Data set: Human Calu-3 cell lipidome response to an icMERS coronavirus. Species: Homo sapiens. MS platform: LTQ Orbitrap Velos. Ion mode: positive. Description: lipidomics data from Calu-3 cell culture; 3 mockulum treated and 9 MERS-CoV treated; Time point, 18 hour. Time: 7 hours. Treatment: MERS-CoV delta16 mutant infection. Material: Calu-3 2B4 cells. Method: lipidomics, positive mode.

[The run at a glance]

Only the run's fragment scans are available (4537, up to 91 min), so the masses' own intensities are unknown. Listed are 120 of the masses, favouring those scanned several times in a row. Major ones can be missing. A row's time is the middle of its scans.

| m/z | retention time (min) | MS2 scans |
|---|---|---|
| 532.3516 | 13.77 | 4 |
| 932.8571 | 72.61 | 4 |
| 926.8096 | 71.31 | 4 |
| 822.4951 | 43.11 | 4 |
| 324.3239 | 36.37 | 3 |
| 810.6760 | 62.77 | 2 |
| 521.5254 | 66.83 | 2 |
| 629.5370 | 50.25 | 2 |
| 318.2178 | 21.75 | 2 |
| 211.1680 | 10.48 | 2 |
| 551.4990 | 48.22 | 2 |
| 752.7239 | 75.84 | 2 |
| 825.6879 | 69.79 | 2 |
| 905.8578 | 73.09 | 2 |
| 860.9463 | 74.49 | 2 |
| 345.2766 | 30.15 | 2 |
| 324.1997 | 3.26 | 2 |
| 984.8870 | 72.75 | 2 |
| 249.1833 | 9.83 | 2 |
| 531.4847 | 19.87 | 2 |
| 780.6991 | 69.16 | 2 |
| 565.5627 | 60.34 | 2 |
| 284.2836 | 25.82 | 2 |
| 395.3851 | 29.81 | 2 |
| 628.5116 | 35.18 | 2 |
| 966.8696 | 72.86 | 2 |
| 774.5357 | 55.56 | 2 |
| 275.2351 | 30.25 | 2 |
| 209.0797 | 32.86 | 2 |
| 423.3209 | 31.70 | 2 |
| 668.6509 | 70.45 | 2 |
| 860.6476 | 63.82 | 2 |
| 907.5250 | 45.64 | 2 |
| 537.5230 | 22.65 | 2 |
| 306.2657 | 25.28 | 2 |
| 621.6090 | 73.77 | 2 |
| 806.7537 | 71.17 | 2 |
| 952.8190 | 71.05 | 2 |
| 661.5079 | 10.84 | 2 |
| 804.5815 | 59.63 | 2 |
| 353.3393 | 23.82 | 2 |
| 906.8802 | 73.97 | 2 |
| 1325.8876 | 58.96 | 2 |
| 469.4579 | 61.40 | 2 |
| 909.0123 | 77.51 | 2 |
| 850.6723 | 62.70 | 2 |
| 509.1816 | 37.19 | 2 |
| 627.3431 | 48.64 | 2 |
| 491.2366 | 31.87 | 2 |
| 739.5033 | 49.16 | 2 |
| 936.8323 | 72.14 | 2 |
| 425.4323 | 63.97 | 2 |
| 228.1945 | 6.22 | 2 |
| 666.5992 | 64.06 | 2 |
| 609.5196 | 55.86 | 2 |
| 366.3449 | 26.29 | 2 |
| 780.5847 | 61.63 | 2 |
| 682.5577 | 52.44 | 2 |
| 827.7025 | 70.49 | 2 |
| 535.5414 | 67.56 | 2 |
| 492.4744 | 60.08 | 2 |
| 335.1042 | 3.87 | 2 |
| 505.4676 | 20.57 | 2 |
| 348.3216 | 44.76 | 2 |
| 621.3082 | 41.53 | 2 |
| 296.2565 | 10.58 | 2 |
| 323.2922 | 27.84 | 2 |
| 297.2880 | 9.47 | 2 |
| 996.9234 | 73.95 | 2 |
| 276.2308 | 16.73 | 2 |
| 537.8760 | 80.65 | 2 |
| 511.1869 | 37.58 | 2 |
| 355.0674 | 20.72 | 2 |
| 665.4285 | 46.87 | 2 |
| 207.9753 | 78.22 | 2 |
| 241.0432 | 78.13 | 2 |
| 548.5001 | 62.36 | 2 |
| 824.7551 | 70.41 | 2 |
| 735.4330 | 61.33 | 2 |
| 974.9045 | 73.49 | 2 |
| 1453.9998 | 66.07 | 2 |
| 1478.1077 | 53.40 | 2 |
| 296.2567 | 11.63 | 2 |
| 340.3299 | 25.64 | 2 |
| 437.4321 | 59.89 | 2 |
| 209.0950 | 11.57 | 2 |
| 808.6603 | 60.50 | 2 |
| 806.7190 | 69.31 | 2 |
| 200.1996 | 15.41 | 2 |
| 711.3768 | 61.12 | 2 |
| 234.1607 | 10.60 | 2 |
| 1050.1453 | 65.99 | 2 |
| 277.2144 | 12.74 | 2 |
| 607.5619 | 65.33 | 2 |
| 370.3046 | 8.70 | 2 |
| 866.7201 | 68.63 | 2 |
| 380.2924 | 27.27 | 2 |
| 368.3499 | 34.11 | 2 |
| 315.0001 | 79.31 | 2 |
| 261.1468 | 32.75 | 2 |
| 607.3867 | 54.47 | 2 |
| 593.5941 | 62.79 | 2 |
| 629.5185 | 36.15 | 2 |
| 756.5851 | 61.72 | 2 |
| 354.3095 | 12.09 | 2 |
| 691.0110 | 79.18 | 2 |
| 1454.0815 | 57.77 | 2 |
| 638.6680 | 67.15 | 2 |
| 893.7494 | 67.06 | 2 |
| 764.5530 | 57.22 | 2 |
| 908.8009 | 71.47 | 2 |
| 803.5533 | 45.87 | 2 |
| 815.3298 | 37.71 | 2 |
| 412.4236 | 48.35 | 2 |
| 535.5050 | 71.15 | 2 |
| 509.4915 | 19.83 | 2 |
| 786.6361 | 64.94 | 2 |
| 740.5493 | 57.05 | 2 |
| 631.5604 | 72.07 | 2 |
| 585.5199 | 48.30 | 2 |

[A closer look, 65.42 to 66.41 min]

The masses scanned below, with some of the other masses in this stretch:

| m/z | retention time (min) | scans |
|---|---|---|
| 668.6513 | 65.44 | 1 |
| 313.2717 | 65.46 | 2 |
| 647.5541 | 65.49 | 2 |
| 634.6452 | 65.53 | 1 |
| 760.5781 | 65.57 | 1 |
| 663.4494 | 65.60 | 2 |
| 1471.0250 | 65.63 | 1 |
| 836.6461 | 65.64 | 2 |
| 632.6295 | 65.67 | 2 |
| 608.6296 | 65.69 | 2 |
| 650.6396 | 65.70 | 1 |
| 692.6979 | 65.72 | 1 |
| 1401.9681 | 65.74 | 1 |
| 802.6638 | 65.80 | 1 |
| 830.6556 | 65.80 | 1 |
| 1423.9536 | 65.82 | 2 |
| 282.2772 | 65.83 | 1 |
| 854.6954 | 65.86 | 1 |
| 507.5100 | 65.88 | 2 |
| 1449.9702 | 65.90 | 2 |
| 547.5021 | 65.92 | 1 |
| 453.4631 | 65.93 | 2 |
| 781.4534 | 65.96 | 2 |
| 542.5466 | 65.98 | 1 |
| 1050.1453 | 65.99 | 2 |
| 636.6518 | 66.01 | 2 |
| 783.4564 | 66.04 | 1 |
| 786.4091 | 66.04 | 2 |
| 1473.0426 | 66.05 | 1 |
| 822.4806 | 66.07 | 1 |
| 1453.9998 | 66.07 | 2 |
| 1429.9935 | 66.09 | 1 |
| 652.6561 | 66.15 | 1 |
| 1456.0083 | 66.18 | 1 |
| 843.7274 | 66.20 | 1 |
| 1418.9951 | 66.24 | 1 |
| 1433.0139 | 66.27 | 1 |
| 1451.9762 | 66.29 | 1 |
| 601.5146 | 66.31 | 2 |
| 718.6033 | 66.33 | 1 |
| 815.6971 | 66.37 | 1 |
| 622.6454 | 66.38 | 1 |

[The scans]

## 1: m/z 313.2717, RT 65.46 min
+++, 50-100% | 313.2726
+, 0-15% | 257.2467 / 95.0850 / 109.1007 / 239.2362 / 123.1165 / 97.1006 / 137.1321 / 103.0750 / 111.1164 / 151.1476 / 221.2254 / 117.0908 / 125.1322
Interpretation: The ion is C19H37O3+.
Peak assignments:
95.0850 C7H11+
97.1006 C7H13+
103.0750 C5H11O2+
109.1007 C8H13+
111.1164 C8H15+
117.0908 C6H13O2+
123.1165 C9H15+
125.1322 C9H17+
137.1321 C10H17+
151.1476 C11H19+
221.2254 C16H29+
239.2362 C16H31O+
257.2467 C16H33O2+
313.2726 C19H37O3+ precursor

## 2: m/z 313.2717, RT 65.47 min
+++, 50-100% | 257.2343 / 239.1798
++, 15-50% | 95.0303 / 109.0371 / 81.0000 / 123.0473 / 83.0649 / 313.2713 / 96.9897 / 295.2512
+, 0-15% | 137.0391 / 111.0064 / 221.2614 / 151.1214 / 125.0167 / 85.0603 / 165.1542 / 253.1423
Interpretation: The ion is C19H37O3+. A better scan would help confirm this. Much of the strong signal is not assigned to this ion.

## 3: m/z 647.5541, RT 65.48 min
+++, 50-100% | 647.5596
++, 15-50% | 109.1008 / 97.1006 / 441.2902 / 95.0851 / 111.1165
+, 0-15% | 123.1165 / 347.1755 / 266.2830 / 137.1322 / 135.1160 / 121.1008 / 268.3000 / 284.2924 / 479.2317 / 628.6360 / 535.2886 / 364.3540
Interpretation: The ion is C39H76NaO5+.
Peak assignments:
95.0851 C7H11+
97.1006 C7H13+
109.1008 C8H13+
111.1165 C8H15+
121.1008 C9H13+
123.1165 C9H15+
135.1160 C10H15+
137.1322 C10H17+
647.5596 C39H76NaO5+ precursor

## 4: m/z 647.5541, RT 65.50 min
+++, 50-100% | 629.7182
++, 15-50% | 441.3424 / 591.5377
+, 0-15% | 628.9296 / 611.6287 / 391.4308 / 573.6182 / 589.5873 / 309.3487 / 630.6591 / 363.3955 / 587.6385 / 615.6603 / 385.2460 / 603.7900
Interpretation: Reads as inorganic or metal-containing ion.

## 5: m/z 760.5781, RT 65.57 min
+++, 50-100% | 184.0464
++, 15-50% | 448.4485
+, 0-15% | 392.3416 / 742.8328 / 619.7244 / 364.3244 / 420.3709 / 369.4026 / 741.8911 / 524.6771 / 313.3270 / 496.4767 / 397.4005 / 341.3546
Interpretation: Best ion formula, uncertain: C42H83NO8P+. A better scan would help confirm this.

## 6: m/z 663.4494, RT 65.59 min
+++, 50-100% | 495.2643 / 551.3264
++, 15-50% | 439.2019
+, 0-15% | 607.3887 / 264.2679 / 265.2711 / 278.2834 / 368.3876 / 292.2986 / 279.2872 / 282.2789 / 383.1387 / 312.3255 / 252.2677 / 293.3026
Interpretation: C42H63O4P, seen as [M+H]+. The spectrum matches Tris(2,4-di-tert-butylphenyl)phosphate, CC(C)(C)c1ccc(OP(=O)(Oc2ccc(C(C)(C)C)cc2C(C)(C)C)Oc2ccc(C(C)(C)C)cc2C(C)(C)C)c(C(C)(C)C)c1 (MSI level 2).
Peak assignments:
383.1387 C22H24O4P+
439.2019 C26H32O4P+
495.2643 C30H40O4P+
551.3264 C34H48O4P+
607.3887 C38H56O4P+

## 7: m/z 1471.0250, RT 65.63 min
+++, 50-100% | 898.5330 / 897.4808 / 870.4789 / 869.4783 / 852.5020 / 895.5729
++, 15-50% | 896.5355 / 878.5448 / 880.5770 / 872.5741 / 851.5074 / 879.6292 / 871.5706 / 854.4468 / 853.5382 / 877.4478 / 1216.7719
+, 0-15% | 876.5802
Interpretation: Best ion formula, uncertain: C81H150NO17P2+. A better scan would help confirm this. Much of the strong signal is not assigned to this ion.

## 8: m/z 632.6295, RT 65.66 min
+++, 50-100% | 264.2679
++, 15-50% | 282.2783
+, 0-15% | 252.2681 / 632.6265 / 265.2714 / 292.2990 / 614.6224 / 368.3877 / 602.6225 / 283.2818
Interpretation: Level 3: Cer 18:1;O2/24:0 | C42H83NO3 | [M+H-H2O]+.
Peak assignments:
252.2681 C17H34N+
264.2679 C18H34N+
282.2783 C18H36NO+
632.6265 C42H82NO2+ precursor

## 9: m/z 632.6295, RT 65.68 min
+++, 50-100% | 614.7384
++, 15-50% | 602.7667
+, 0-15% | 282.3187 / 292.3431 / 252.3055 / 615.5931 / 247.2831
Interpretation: The ion is C42H82NO2+. A better scan would help confirm this. Much of the strong signal is not assigned to this ion.

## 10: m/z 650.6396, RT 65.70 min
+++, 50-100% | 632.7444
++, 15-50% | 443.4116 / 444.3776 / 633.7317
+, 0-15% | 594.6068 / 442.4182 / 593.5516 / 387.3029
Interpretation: Best ion formula, uncertain: C42H84NO3+. A better scan would help confirm this.

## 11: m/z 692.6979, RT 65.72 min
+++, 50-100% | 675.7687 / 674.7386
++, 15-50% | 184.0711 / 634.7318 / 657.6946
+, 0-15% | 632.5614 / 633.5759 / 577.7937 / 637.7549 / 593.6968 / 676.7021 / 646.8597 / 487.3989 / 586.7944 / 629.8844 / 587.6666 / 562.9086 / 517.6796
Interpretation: Reads as inorganic or metal-containing ion.

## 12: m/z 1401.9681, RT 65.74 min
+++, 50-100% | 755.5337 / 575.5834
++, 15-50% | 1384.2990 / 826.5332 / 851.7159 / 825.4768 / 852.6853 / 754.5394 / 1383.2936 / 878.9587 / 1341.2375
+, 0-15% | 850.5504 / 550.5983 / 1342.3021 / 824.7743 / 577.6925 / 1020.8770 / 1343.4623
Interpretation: Best ion formula, uncertain: C77H143O17P2+. Another ion of the same compound would help confirm this. Much of the strong signal is not assigned to this ion.

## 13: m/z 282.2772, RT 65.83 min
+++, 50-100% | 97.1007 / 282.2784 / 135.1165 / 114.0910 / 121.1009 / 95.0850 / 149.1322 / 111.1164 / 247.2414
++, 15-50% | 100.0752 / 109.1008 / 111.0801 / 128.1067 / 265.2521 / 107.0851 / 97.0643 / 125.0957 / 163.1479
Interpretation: Tentatively the lipid FA 18:1 amide (C18H35NO, [M+H]+).
Peak assignments:
95.0850 C7H11+
97.0643 C6H9O+
97.1007 C7H13+
100.0752 C5H10NO+
107.0851 C8H11+
109.1008 C8H13+
111.0801 C7H11O+
111.1164 C8H15+
114.0910 C6H12NO+
121.1009 C9H13+
125.0957 C8H13O+
128.1067 C7H14NO+
135.1165 C10H15+
149.1322 C11H17+
247.2414 C18H31+
265.2521 C18H33O+
282.2784 C18H36NO+ precursor

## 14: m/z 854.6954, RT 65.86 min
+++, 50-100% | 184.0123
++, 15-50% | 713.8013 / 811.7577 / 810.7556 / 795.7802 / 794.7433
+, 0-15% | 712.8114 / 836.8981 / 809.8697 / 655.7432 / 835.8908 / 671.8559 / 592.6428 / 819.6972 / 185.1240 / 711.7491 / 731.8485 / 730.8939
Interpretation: Best ion formula, uncertain: C50H97NO7P+. A better scan would help confirm this. Much of the strong signal is not assigned to this ion.

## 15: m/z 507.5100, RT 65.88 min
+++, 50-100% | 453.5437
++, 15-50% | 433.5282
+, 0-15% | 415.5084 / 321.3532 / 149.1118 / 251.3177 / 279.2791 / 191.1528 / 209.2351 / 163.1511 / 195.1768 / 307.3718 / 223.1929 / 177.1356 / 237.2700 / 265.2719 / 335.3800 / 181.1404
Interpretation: Reads as inorganic or metal-containing ion.

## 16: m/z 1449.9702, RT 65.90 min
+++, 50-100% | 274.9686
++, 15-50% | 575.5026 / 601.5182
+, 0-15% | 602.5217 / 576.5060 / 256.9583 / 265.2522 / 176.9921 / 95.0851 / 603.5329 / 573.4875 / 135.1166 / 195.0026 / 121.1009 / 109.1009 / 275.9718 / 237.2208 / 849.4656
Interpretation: Best ion formula, uncertain: C79H144NaO17P2+.
Peak assignments:
95.0851 C7H11+
176.9921 C3H7NaO5P+
256.9583 C3H8NaO8P2+
265.2522 C18H33O+
274.9686 C3H10NaO9P2+

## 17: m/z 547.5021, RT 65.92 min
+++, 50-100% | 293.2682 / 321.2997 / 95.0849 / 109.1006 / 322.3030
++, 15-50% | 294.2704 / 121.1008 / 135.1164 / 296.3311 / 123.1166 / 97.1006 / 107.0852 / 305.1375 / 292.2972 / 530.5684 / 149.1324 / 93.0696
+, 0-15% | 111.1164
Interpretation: Best ion formula, uncertain: C34H68NaO3+. Another ion of the same compound would help confirm this.

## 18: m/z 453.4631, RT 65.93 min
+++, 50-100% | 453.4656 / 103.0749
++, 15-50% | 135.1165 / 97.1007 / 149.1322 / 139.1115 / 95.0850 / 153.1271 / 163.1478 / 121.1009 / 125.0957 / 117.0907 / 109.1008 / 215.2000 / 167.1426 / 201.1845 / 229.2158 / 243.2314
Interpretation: Tentatively methyl nonacosanoate, CCCCCCCCCCCCCCCCCCCCCCCCCCCCC(=O)OC or a related isomer (C30H60O2, [M+H]+).
Possible structures for C30H60O2 [M+H]+ (probability):
methyl nonacosanoate, CCCCCCCCCCCCCCCCCCCCCCCCCCCCC(=O)OC: 0.37
ethyl octacosanoate, CCCCCCCCCCCCCCCCCCCCCCCCCCCC(=O)OCC: 0.06
Octyl docosanoate, CCCCCCCCCCCCCCCCCCCCCC(=O)OCCCCCCCC: 0.04
something else: 0.53
Peak assignments:
95.0850 C7H11+
97.1007 C7H13+
103.0749 C5H11O2+
109.1008 C8H13+
117.0907 C6H13O2+
121.1009 C9H13+
125.0957 C8H13O+
135.1165 C10H15+
139.1115 C9H15O+
149.1322 C11H17+
153.1271 C10H17O+
163.1478 C12H19+
167.1426 C11H19O+
201.1845 C12H25O2+
215.2000 C13H27O2+
229.2158 C14H29O2+
243.2314 C15H31O2+
453.4656 C30H61O2+ precursor

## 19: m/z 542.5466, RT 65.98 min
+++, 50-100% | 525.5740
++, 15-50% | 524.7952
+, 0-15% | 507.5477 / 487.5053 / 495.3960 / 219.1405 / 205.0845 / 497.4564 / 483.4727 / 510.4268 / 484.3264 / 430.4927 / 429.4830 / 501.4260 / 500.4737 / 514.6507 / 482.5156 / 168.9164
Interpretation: Best ion formula, uncertain: C34H72NO3+. A better scan would help confirm this. Much of the strong signal is not assigned to this ion.

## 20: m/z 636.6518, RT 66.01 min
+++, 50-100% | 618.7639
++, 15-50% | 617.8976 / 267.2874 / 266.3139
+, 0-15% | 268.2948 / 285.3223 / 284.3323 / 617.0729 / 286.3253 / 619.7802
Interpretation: Reads as inorganic or metal-containing ion.

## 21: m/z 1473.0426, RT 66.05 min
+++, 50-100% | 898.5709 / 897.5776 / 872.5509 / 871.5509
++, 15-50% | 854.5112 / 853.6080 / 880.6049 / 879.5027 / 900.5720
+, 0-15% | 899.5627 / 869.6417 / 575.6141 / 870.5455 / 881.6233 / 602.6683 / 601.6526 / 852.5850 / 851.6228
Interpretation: Best ion formula, uncertain: C81H152NO17P2+. A better scan would help confirm this. Much of the strong signal is not assigned to this ion.

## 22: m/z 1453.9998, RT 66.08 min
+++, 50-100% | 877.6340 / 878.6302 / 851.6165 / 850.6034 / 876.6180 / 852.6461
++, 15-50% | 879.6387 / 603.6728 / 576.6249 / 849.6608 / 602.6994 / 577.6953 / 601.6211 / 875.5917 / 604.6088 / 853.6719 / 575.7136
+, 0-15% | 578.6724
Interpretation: Best ion formula, uncertain: C81H147O17P2+. Another ion of the same compound would help confirm this. Much of the strong signal is not assigned to this ion.

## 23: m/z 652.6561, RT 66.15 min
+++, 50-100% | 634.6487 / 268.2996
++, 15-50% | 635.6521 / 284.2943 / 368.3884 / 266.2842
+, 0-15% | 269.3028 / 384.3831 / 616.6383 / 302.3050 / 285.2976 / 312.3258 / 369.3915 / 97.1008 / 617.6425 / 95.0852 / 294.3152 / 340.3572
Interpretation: Tentatively the lipid Cer 42:0;O2 (C42H85NO3, [M+H]+).
Peak assignments:
266.2842 C18H36N+
268.2996 C18H38N+
284.2943 C18H38NO+
302.3050 C18H40NO2+
312.3258 C20H42NO+
368.3884 C24H50NO+
384.3831 C24H50NO2+
616.6383 C42H82NO+
634.6487 C42H84NO2+

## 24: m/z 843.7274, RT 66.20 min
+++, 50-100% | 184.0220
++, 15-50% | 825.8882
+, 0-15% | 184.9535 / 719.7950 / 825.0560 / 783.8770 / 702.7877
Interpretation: Best ion formula, uncertain: C49H100N2O6P+. A better scan would help confirm this. Much of the strong signal is not assigned to this ion.

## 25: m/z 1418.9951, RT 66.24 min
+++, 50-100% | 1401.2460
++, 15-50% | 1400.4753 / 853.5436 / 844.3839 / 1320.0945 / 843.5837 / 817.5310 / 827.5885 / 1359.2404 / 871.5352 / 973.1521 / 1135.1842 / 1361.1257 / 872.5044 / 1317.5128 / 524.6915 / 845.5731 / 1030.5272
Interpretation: Best ion formula, uncertain: C77H146NO17P2+. A better scan would help confirm this. Much of the strong signal is not assigned to this ion.

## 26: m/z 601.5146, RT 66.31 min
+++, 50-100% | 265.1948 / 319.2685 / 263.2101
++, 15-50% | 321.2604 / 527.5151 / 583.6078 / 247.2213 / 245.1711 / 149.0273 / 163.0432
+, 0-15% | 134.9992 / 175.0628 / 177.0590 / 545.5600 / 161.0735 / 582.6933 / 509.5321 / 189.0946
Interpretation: Best ion formula, uncertain: C39H69O4+.

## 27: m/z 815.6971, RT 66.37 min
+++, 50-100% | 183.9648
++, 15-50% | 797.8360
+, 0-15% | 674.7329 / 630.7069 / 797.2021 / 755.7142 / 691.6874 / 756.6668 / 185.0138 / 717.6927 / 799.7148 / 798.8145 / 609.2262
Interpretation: Best ion formula, uncertain: C47H96N2O6P+. A better scan would help confirm this. Much of the strong signal is not assigned to this ion.

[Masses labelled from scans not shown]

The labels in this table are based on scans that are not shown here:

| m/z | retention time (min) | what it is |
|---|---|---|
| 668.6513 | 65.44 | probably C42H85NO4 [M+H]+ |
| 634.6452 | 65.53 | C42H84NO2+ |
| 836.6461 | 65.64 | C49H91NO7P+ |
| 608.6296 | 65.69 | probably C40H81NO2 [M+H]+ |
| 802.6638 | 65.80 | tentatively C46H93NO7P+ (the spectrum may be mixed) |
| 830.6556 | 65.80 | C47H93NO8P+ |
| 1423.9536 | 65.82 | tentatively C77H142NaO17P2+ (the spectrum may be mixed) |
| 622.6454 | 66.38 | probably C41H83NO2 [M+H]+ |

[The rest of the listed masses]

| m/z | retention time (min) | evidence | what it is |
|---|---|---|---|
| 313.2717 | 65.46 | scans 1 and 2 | C19H37O3+ |
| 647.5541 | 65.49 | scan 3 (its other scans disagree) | C39H76NaO5+ |
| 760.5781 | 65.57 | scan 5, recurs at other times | tentatively C42H83NO8P+ (perhaps background, or a peak's tail) |
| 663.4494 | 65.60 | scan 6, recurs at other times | putatively Tris(2,4-di-tert-butylphenyl)phosphate, C42H63O4P [M+H]+, usually a lab contaminant (perhaps background, or a peak's tail) |
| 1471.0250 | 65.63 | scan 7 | tentatively C81H150NO17P2+ (the spectrum may be mixed) |
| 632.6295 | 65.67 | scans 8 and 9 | Cer 18:1;O2/24:0, C42H83NO3 [M+H-H2O]+ |
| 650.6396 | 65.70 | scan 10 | tentatively C42H84NO3+ |
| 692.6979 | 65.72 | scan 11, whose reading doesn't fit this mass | unassigned |
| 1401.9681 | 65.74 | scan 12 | tentatively C77H143O17P2+ (the spectrum may be mixed) |
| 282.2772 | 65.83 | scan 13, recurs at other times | tentatively FA 18:1 amide, C18H35NO [M+H]+, usually a lab contaminant (perhaps background, or a peak's tail) |
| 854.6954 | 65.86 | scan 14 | tentatively C50H97NO7P+ (the spectrum may be mixed) |
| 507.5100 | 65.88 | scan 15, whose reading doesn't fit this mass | unassigned |
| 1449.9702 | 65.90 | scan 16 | tentatively C79H144NaO17P2+ |
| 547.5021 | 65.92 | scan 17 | tentatively C34H68NaO3+ |
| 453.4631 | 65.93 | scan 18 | tentatively methyl nonacosanoate or an isomer, C30H60O2 [M+H]+ |
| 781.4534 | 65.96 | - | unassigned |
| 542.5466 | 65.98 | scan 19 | tentatively C34H72NO3+ (the spectrum may be mixed) |
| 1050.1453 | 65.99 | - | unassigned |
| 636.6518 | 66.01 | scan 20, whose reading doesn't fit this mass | unassigned |
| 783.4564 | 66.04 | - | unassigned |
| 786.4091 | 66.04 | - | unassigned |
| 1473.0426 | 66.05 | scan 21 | tentatively C81H152NO17P2+ (the spectrum may be mixed) |
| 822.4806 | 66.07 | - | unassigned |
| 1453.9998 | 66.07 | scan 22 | tentatively C81H147O17P2+ (the spectrum may be mixed) |
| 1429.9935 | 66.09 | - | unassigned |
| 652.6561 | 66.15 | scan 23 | tentatively Cer 42:0;O2, C42H85NO3 [M+H]+ |
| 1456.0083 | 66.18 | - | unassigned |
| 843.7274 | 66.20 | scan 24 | tentatively C49H100N2O6P+ (the spectrum may be mixed) |
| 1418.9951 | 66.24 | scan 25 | tentatively C77H146NO17P2+ (the spectrum may be mixed) |
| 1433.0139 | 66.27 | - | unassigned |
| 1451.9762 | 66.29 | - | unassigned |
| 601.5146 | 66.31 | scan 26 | tentatively C39H69O4+ |
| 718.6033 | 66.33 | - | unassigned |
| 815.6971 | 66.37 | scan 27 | tentatively C47H96N2O6P+ (the spectrum may be mixed) |